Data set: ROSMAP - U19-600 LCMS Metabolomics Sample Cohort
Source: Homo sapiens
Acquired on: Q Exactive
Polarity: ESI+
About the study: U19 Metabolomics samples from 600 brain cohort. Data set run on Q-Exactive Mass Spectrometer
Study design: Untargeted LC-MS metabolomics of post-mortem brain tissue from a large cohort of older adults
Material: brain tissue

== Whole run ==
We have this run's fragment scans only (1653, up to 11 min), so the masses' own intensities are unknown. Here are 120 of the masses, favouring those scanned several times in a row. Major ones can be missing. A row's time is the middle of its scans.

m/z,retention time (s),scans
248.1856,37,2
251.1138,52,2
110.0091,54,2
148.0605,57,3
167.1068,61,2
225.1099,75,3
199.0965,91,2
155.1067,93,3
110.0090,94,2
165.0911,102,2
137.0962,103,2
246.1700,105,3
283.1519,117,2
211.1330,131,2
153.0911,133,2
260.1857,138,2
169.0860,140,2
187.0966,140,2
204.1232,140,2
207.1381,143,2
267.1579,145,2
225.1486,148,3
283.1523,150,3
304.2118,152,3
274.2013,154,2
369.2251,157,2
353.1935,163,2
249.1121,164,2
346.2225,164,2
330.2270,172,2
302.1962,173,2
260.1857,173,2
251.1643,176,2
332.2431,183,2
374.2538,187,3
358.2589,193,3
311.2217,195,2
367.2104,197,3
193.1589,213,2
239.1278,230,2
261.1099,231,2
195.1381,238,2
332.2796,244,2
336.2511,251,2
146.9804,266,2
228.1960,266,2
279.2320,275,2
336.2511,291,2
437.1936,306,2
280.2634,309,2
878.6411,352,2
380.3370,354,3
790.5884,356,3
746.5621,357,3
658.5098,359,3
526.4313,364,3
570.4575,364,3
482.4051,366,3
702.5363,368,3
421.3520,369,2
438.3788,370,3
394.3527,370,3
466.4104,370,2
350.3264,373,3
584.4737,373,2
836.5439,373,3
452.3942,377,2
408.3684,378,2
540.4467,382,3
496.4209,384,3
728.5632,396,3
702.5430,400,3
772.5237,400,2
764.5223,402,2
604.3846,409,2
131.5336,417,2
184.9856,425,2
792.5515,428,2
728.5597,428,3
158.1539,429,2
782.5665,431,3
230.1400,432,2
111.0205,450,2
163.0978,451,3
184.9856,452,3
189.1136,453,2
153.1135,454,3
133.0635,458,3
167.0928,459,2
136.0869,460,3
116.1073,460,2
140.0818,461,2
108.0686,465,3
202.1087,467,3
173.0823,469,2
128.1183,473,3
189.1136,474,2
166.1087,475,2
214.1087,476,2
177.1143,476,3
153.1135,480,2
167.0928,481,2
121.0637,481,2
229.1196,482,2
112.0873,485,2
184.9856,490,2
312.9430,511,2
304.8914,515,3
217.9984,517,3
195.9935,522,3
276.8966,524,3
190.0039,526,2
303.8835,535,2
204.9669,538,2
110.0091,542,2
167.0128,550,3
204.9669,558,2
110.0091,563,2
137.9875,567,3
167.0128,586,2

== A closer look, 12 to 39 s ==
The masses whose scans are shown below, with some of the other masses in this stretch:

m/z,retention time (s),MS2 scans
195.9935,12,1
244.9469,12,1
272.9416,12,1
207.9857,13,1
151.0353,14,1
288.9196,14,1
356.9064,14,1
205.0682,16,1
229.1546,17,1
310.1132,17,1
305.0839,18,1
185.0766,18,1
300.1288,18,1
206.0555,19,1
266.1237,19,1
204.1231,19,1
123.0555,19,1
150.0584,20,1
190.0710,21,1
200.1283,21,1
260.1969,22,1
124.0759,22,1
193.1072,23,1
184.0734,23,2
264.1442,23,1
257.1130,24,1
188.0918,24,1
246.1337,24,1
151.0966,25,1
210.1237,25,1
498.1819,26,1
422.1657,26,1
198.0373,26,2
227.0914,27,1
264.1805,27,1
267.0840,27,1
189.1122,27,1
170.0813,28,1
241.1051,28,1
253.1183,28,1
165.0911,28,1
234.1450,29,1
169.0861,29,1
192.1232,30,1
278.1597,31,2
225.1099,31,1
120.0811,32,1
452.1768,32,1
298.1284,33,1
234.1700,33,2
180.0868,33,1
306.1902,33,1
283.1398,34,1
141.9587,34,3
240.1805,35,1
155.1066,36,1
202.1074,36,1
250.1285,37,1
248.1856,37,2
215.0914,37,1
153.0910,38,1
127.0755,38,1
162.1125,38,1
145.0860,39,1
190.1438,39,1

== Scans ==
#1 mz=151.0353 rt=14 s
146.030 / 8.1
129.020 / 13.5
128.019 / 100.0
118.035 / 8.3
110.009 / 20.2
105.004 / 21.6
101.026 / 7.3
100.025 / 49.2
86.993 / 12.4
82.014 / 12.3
Probably not a sample metabolite as such: magnesium adduct ion, MgC5H7N2O2+.

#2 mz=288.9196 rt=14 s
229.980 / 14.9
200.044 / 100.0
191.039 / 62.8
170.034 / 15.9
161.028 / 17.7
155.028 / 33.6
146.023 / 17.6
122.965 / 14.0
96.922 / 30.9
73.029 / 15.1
Likely inorganic or metal-containing ion. A better scan would help confirm this.

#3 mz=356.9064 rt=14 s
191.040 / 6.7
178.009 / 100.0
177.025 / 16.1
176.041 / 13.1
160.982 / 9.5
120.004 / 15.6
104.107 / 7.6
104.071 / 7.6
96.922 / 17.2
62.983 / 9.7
Likely inorganic or metal-containing ion. A better scan would help confirm this.

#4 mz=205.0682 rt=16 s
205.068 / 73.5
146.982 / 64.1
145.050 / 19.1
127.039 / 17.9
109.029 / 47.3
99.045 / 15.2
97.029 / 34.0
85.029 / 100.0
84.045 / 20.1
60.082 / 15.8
Fragments with one fitting formula: 84.045 C4H6NO+. No formula scored well. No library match.

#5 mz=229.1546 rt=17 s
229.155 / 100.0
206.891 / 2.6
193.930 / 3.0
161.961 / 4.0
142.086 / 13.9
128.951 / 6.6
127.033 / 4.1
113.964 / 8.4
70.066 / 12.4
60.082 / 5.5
Ion formula C11H21N2O3+; adduct and structure open.

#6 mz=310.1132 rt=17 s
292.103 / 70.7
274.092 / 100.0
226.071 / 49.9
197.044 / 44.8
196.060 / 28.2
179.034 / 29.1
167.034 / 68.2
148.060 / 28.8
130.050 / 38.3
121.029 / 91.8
[M+H]+ of C11H19NO9; best candidate, uncertain: N-acetylneuraminate, CC(=O)NC1C(O)CC(O)(C(=O)O)OC1C(O)C(O)CO. Likely class: Organooxygen compounds.
Peak formulas, by exact mass: m/z 121.029 C7H5O2+; m/z 130.050 C5H8NO3+; m/z 148.060 C5H10NO4+; m/z 167.034 C8H7O4+; m/z 179.034 C9H7O4+; m/z 196.060 C9H10NO4+; m/z 197.044 C9H9O5+; m/z 226.071 C10H12NO5+; m/z 274.092 C11H16NO7+ (loss of 2 H2O)
Structure candidates for C11H19NO9 [M+H]+, most likely first: N-acetylneuraminate, CC(=O)NC1C(O)CC(O)(C(=O)O)OC1C(O)C(O)CO 63%; Aceneuramic acid, CC(=O)NC(C(O)CC(=O)C(=O)O)C(O)C(O)C(O)CO 8%; CC(=O)NC(C(O)C(O)CO)C1OC(O)(C(=O)O)CC1O 4%; CC(=O)NC1C(O)CC2(OC1C(O)C(O)CO)OC2(O)O 3%; not listed 22%

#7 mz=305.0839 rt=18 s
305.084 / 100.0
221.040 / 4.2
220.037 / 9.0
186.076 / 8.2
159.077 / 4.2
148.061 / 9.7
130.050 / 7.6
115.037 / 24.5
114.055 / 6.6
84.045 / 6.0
Ion formula C10H18NaO9+; adduct and structure open. Another ion of the same compound would help confirm this.

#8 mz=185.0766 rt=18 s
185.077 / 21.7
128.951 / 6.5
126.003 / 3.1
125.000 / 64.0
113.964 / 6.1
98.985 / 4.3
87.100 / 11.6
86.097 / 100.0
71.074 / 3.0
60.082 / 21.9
Ion formula C5H15NO4P+; adduct and structure open. Likely class: Organonitrogen compounds. The selected precursor is its M+1 isotope peak.

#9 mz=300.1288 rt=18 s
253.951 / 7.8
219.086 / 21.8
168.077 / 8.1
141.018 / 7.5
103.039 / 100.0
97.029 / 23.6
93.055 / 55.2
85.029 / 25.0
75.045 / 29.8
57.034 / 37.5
C10H22NO9+; most likely C10H18O9 as [M+NH4]+. No structure assigned.
Peak formulas, by exact mass: m/z 57.034 C3H5O+; m/z 75.045 C3H7O2+; m/z 85.029 C4H5O2+; m/z 93.055 C3H9O3+; m/z 97.029 C5H5O2+; m/z 103.039 C4H7O3+; m/z 141.018 C6H5O4+; m/z 219.086 C9H15O6+

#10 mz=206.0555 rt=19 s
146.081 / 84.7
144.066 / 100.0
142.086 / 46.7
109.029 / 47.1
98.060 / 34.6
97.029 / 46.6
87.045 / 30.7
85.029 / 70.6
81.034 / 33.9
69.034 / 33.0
Best ion formula, uncertain: C5H14NNaO4P+. A better scan would help confirm this.

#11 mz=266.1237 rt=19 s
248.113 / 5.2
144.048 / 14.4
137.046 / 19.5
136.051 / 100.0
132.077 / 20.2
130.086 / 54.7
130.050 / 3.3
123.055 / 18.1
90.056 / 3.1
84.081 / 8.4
Ion formula C10H20NO7+; adduct and structure open. A better scan would help confirm this.

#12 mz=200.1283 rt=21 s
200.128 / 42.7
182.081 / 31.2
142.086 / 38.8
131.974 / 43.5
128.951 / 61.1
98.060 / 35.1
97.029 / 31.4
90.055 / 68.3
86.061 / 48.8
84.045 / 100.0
Ion formula C10H18NO3+; adduct and structure open.
Peak formulas, by exact mass: m/z 84.045 C4H6NO+; m/z 86.061 C4H8NO+; m/z 90.055 C3H8NO2+; m/z 97.029 C5H5O2+; m/z 98.060 C5H8NO+; m/z 142.086 C7H12NO2+ (loss of C3H6O); m/z 200.128 C10H18NO3+ precursor

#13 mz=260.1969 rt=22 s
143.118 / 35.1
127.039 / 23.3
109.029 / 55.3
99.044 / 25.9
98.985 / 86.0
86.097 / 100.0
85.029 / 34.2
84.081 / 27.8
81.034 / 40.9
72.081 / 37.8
C12H26N3O3+; most likely C12H25N3O3 as [M+H]+. No structure assigned.
Peak formulas, by exact mass: m/z 72.081 C4H10N+; m/z 81.034 C5H5O+; m/z 84.081 C5H10N+; m/z 85.029 C4H5O2+; m/z 86.097 C5H12N+; m/z 99.044 C5H7O2+; m/z 109.029 C6H5O2+; m/z 127.039 C6H7O3+; m/z 143.118 C7H15N2O+

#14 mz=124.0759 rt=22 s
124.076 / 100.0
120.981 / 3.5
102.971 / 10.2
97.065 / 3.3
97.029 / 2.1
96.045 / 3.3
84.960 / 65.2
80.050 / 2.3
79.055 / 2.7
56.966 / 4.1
Best ion formula, uncertain: C7H10NO+. This spectrum alone may not be enough to confirm it.

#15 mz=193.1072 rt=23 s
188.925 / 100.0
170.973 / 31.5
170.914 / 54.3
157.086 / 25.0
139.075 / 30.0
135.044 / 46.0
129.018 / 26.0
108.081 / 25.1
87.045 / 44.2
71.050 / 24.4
Mass differences fit 2 H2O to 157.086, 3 H2O to 139.075. Fragments with one fitting formula: 108.081 C7H10N+, 87.045 C4H7O2+. No formula scored well. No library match.

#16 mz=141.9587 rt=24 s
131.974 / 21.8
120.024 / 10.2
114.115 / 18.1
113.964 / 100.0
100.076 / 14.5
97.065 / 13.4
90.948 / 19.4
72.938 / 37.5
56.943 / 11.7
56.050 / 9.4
Likely inorganic or metal-containing ion.

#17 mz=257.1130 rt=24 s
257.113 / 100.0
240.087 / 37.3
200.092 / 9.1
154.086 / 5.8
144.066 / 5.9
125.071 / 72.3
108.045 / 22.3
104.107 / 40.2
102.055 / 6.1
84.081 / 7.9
[M+H]+ of C11H16N2O5; best candidate, uncertain: 1-(beta-Ribofuranosyl)-1,4-dihydronicotinamide, NC(=O)C1=CN(C2OC(CO)C(O)C2O)C=CC1.
Peak formulas, by exact mass: m/z 84.081 C5H10N+; m/z 102.055 C4H8NO2+; m/z 104.107 C5H14NO+; m/z 108.045 C6H6NO+; m/z 125.071 C6H9N2O+; m/z 144.066 C6H10NO3+; m/z 154.086 C8H12NO2+; m/z 200.092 C9H14NO4+ (loss of C2H3NO); m/z 240.087 C11H14NO5+ (loss of NH3); m/z 257.113 C11H17N2O5+ precursor
Structure candidates for C11H16N2O5 [M+H]+, most likely first: 1-(beta-Ribofuranosyl)-1,4-dihydronicotinamide, NC(=O)C1=CN(C2OC(CO)C(O)C2O)C=CC1 50%; O=C(NC1OC(CO)C(O)C1O)C1=CN=CCC1 4%; not listed 46%

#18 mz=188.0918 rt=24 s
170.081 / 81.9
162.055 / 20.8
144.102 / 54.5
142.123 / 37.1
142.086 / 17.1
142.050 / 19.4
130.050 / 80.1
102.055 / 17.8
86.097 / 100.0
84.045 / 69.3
Ion formula C8H14NO4+; adduct and structure open. Likely class: Carboxylic acids and derivatives.
Peak formulas, by exact mass: m/z 84.045 C4H6NO+; m/z 86.097 C5H12N+; m/z 102.055 C4H8NO2+ (loss of C4H6O2); m/z 130.050 C5H8NO3+ (loss of C3H6O); m/z 142.050 C6H8NO3+ (loss of C2H6O); m/z 142.086 C7H12NO2+ (loss of CH2O2); m/z 144.102 C7H14NO2+ (loss of CO2); m/z 170.081 C8H12NO3+ (loss of H2O)

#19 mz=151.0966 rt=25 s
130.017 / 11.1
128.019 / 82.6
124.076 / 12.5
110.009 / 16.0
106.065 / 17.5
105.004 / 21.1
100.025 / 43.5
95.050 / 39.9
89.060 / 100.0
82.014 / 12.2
[M+H]+ of C6H14O4, probably Triethylene glycol, OCCOCCOCCO. Some main peaks are unassigned, so the spectrum may be mixed.

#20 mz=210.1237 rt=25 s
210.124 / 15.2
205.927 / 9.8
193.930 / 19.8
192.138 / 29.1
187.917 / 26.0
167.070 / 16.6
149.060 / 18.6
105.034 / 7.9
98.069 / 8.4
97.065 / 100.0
Best ion formula, uncertain: C10H16N3O2+.
Peak formulas, by exact mass: m/z 97.065 C6H9O+; m/z 105.034 C7H5O+; m/z 149.060 C9H9O2+ (loss of CH7N3); m/z 167.070 C7H9N3O2+•; m/z 210.124 C10H16N3O2+ precursor

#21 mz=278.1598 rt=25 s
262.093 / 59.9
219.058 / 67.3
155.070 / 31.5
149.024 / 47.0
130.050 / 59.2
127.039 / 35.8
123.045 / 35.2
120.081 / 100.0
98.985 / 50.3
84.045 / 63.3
Fragments with one fitting formula: 130.050 C5H8NO3+. No formula scored well. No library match.

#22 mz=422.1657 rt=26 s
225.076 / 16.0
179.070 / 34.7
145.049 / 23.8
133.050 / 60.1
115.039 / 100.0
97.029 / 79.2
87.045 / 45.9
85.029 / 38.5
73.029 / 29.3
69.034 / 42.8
C17H28NO11+; most likely C17H24O11 as [M+NH4]+. No structure assigned. Likely class: Organooxygen compounds.
Peak formulas, by exact mass: m/z 69.034 C4H5O+; m/z 73.029 C3H5O2+; m/z 85.029 C4H5O2+; m/z 87.045 C4H7O2+; m/z 97.029 C5H5O2+; m/z 115.039 C5H7O3+; m/z 133.050 C5H9O4+; m/z 145.049 C6H9O4+; m/z 179.070 C10H11O3+; m/z 225.076 C11H13O5+
Structure candidates for C17H24O11 [M+NH4]+, most likely first: OCC1(O)COC(OCC2OC(Oc3ccc(O)cc3)C(O)C(O)C2O)C1O 48%; OCC1OC(Oc2ccc(O)cc2)C(OC2OCC(O)(CO)C2O)C(O)C1O 9%; OCC1(O)COC(OCC2OC(Oc3ccccc3O)C(O)C(O)C2O)C1O 8%; not listed 35%

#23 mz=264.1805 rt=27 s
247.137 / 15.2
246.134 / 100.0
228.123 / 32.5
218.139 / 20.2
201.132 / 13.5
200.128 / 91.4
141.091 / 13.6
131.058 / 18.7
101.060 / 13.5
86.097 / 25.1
Best ion formula, uncertain: C12H26NO5+. This spectrum alone may not be enough to confirm it.
Peak formulas, by exact mass: m/z 101.060 C5H9O2+; m/z 141.091 C8H13O2+; m/z 200.128 C10H18NO3+; m/z 218.139 C10H20NO4+ (loss of C2H6O)

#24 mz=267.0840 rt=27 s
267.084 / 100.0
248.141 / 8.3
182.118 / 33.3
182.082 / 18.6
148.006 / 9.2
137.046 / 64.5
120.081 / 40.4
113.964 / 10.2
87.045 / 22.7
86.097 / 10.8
Fragments with one fitting formula: 137.046 C5H5N4O+, 120.081 C8H10N+, 87.045 C4H7O2+. No formula scored well. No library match.

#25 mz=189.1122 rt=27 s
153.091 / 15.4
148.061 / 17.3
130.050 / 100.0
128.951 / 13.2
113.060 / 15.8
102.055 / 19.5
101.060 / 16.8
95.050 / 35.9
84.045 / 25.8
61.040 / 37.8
C9H17O4+; most likely C9H16O4 as [M+H]+. No structure assigned. Some main peaks are unassigned, so the spectrum may be mixed.

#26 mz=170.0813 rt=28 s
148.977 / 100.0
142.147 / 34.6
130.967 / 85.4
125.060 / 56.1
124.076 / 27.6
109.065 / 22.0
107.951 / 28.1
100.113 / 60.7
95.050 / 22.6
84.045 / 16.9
Best ion formula, uncertain: C8H12NO3+. Some main peaks are unassigned, so the spectrum may be mixed.

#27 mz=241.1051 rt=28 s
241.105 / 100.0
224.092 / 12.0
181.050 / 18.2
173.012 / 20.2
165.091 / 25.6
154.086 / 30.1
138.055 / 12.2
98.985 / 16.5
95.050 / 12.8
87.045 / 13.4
Fragments with one fitting formula: 87.045 C4H7O2+. No formula scored well. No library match.

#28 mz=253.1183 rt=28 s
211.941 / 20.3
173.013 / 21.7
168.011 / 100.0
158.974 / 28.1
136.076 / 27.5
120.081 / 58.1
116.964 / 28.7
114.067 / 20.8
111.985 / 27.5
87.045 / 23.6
Ion formula C12H17N2O4+; adduct and structure open. A better scan would help confirm this. Some main peaks are unassigned, so the spectrum may be mixed.

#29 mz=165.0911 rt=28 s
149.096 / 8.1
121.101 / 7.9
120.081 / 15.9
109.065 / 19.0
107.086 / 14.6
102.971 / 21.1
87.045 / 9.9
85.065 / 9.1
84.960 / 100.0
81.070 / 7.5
Fragments with one fitting formula: 149.096 C10H13O+, 121.101 C9H13+, 120.081 C8H10N+, 109.065 C7H9O+, 107.086 C8H11+, 87.045 C4H7O2+, 85.065 C5H9O+, 81.070 C6H9+. No formula scored well. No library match.

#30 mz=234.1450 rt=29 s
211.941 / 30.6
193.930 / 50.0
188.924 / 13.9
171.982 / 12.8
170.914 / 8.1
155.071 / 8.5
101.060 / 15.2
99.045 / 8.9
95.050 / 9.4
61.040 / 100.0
Fragments with one fitting formula: 101.060 C5H9O2+, 99.045 C5H7O2+. No formula scored well. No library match.

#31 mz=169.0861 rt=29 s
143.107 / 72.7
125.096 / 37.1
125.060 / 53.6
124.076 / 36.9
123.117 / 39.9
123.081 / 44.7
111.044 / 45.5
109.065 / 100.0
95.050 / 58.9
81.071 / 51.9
C9H13O3+; most likely C9H12O3 as [M+H]+. No structure assigned.
Peak formulas, by exact mass: m/z 81.071 C6H9+ (loss of C3H4O3); m/z 95.050 C6H7O+ (loss of C3H6O2); m/z 109.065 C7H9O+ (loss of C2H4O2); m/z 111.044 C6H7O2+ (loss of C3H6O); m/z 123.081 C8H11O+ (loss of CH2O2); m/z 125.060 C7H9O2+ (loss of C2H4O); m/z 125.096 C8H13O+ (loss of CO2)
Structure candidates for C9H12O3 [M+H]+, most likely first: methylhexahydrophthalic anhydride, CC12CCCCC1C(=O)OC2=O 14%; 2-hydroxy-9-methyl-4-oxatricyclo[4.2.1.03,7]nonan-5-one, CC1C2CC3C(OC(=O)C13)C2O 9%; not listed 77%

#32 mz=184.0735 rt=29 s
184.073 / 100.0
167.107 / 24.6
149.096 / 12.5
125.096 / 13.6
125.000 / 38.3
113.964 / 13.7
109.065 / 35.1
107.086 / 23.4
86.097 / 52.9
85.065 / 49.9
Best ion formula, uncertain: C5H15NO4P+.
Peak formulas, by exact mass: m/z 85.065 C5H9O+; m/z 86.097 C5H12N+ (loss of H3PO4); m/z 125.000 C2H6O4P+ (loss of C3H9N); m/z 184.073 C5H15NO4P+ precursor

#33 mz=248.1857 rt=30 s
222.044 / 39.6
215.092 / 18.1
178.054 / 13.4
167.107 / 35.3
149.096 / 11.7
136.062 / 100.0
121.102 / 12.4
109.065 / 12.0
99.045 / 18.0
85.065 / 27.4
Best ion formula, uncertain: C12H26NO4+. A better scan would help confirm this.

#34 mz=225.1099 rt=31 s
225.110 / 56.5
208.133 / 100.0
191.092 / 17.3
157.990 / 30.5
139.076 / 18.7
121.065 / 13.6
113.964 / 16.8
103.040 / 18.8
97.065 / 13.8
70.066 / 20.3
Fragments with one fitting formula: 103.040 C4H7O3+, 97.065 C6H9O+. No formula scored well. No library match.

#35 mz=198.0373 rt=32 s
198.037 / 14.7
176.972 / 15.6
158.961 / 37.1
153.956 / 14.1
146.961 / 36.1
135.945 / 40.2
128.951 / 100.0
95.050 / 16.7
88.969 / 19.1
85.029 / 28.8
Best ion formula, uncertain: C6H9NNaO5+. A better scan would help confirm this. Some main peaks are unassigned, so the spectrum may be mixed.

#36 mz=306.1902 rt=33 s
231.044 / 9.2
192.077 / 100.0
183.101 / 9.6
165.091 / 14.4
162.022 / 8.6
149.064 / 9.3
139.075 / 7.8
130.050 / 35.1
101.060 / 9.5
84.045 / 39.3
Fragments with one fitting formula: 130.050 C5H8NO3+, 101.060 C5H9O2+, 84.045 C4H6NO+. No formula scored well. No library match.

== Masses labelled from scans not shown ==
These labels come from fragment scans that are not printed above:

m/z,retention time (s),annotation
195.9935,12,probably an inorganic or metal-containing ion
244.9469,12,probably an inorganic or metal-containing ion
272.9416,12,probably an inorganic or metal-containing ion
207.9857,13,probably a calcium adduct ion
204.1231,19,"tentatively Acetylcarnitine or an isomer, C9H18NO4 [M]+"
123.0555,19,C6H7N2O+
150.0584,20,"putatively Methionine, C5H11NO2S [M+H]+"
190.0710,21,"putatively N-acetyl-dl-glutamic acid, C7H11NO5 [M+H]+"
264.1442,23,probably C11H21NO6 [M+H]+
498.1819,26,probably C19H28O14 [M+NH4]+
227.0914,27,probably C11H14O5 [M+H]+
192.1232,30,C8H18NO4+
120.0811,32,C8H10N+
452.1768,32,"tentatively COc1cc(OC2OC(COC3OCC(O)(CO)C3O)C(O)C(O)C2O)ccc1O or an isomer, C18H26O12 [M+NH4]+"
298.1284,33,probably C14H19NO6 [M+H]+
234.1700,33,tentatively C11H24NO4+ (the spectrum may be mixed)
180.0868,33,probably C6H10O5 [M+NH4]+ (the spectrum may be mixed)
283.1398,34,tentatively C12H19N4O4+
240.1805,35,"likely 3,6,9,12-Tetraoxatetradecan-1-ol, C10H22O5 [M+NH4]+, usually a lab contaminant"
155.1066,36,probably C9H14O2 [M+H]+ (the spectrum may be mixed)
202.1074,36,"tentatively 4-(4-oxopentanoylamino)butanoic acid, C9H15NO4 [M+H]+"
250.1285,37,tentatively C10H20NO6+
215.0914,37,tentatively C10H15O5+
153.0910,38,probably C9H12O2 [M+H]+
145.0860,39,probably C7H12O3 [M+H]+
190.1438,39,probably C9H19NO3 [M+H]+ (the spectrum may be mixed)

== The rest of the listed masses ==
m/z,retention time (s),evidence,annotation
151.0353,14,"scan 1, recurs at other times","probably a magnesium adduct ion (perhaps background, or a peak's tail)"
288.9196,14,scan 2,probably an inorganic or metal-containing ion
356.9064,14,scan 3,probably an inorganic or metal-containing ion
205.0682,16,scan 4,no label
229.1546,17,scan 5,probably C11H21N2O3+
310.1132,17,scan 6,"tentatively N-acetylneuraminate, C11H19NO9 [M+H]+"
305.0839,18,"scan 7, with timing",probably [M+Na]+ of the molecule that gives 300.1288 (C10H18O9)
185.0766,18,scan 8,perhaps an isotope peak of C5H15NO4P+
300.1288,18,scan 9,probably C10H18O9 [M+NH4]+
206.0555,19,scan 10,tentatively C5H14NNaO4P+
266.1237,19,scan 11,probably C10H20NO7+
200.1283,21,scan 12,C10H18NO3+
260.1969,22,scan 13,probably C12H25N3O3 [M+H]+
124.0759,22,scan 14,tentatively C7H10NO+
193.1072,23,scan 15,no label
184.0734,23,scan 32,tentatively C5H15NO4P+
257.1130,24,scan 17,"tentatively 1-(beta-Ribofuranosyl)-1,4-dihydronicotinamide, C11H16N2O5 [M+H]+"
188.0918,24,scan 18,C8H14NO4+
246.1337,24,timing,probably [M+H-H2O]+ of the molecule that gives 264.1442 (C11H21NO6)
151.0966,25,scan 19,"likely Triethylene glycol, C6H14O4 [M+H]+ (the spectrum may be mixed), usually a lab contaminant"
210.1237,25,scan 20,tentatively C10H16N3O2+
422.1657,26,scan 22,probably C17H24O11 [M+NH4]+
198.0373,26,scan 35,tentatively C6H9NNaO5+ (the spectrum may be mixed)
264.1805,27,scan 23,tentatively C12H26NO5+
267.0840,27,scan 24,no label
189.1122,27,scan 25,probably C9H16O4 [M+H]+ (the spectrum may be mixed)
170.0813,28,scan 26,tentatively C8H12NO3+ (the spectrum may be mixed)
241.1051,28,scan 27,no label
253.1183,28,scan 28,probably C12H17N2O4+ (the spectrum may be mixed)
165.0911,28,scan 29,no label
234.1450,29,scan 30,no label
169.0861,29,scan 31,probably C9H12O3 [M+H]+
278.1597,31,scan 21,no label
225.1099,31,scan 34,no label
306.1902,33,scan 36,no label
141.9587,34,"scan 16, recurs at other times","probably an inorganic or metal-containing ion (perhaps background, or a peak's tail)"
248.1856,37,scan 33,tentatively C12H26NO4+
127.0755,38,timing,probably [M+H-H2O]+ of the molecule that gives 145.0860 (C7H12O3)
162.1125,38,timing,probably [M+NH4]+ of the molecule that gives 145.0860 (C7H12O3)

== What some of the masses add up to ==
- At 18 s, 2 masses probably come from one molecule, C10H18O9: 300.1288 [M+NH4]+ and 305.0839 [M+Na]+.
- At 23 s, 2 masses probably come from one molecule, C11H21NO6: 264.1442 [M+H]+ and 246.1337 [M+H-H2O]+.
- At 39 s, 3 masses probably come from one molecule, C7H12O3: 145.0860 [M+H]+, 162.1125 [M+NH4]+ and 127.0755 [M+H-H2O]+.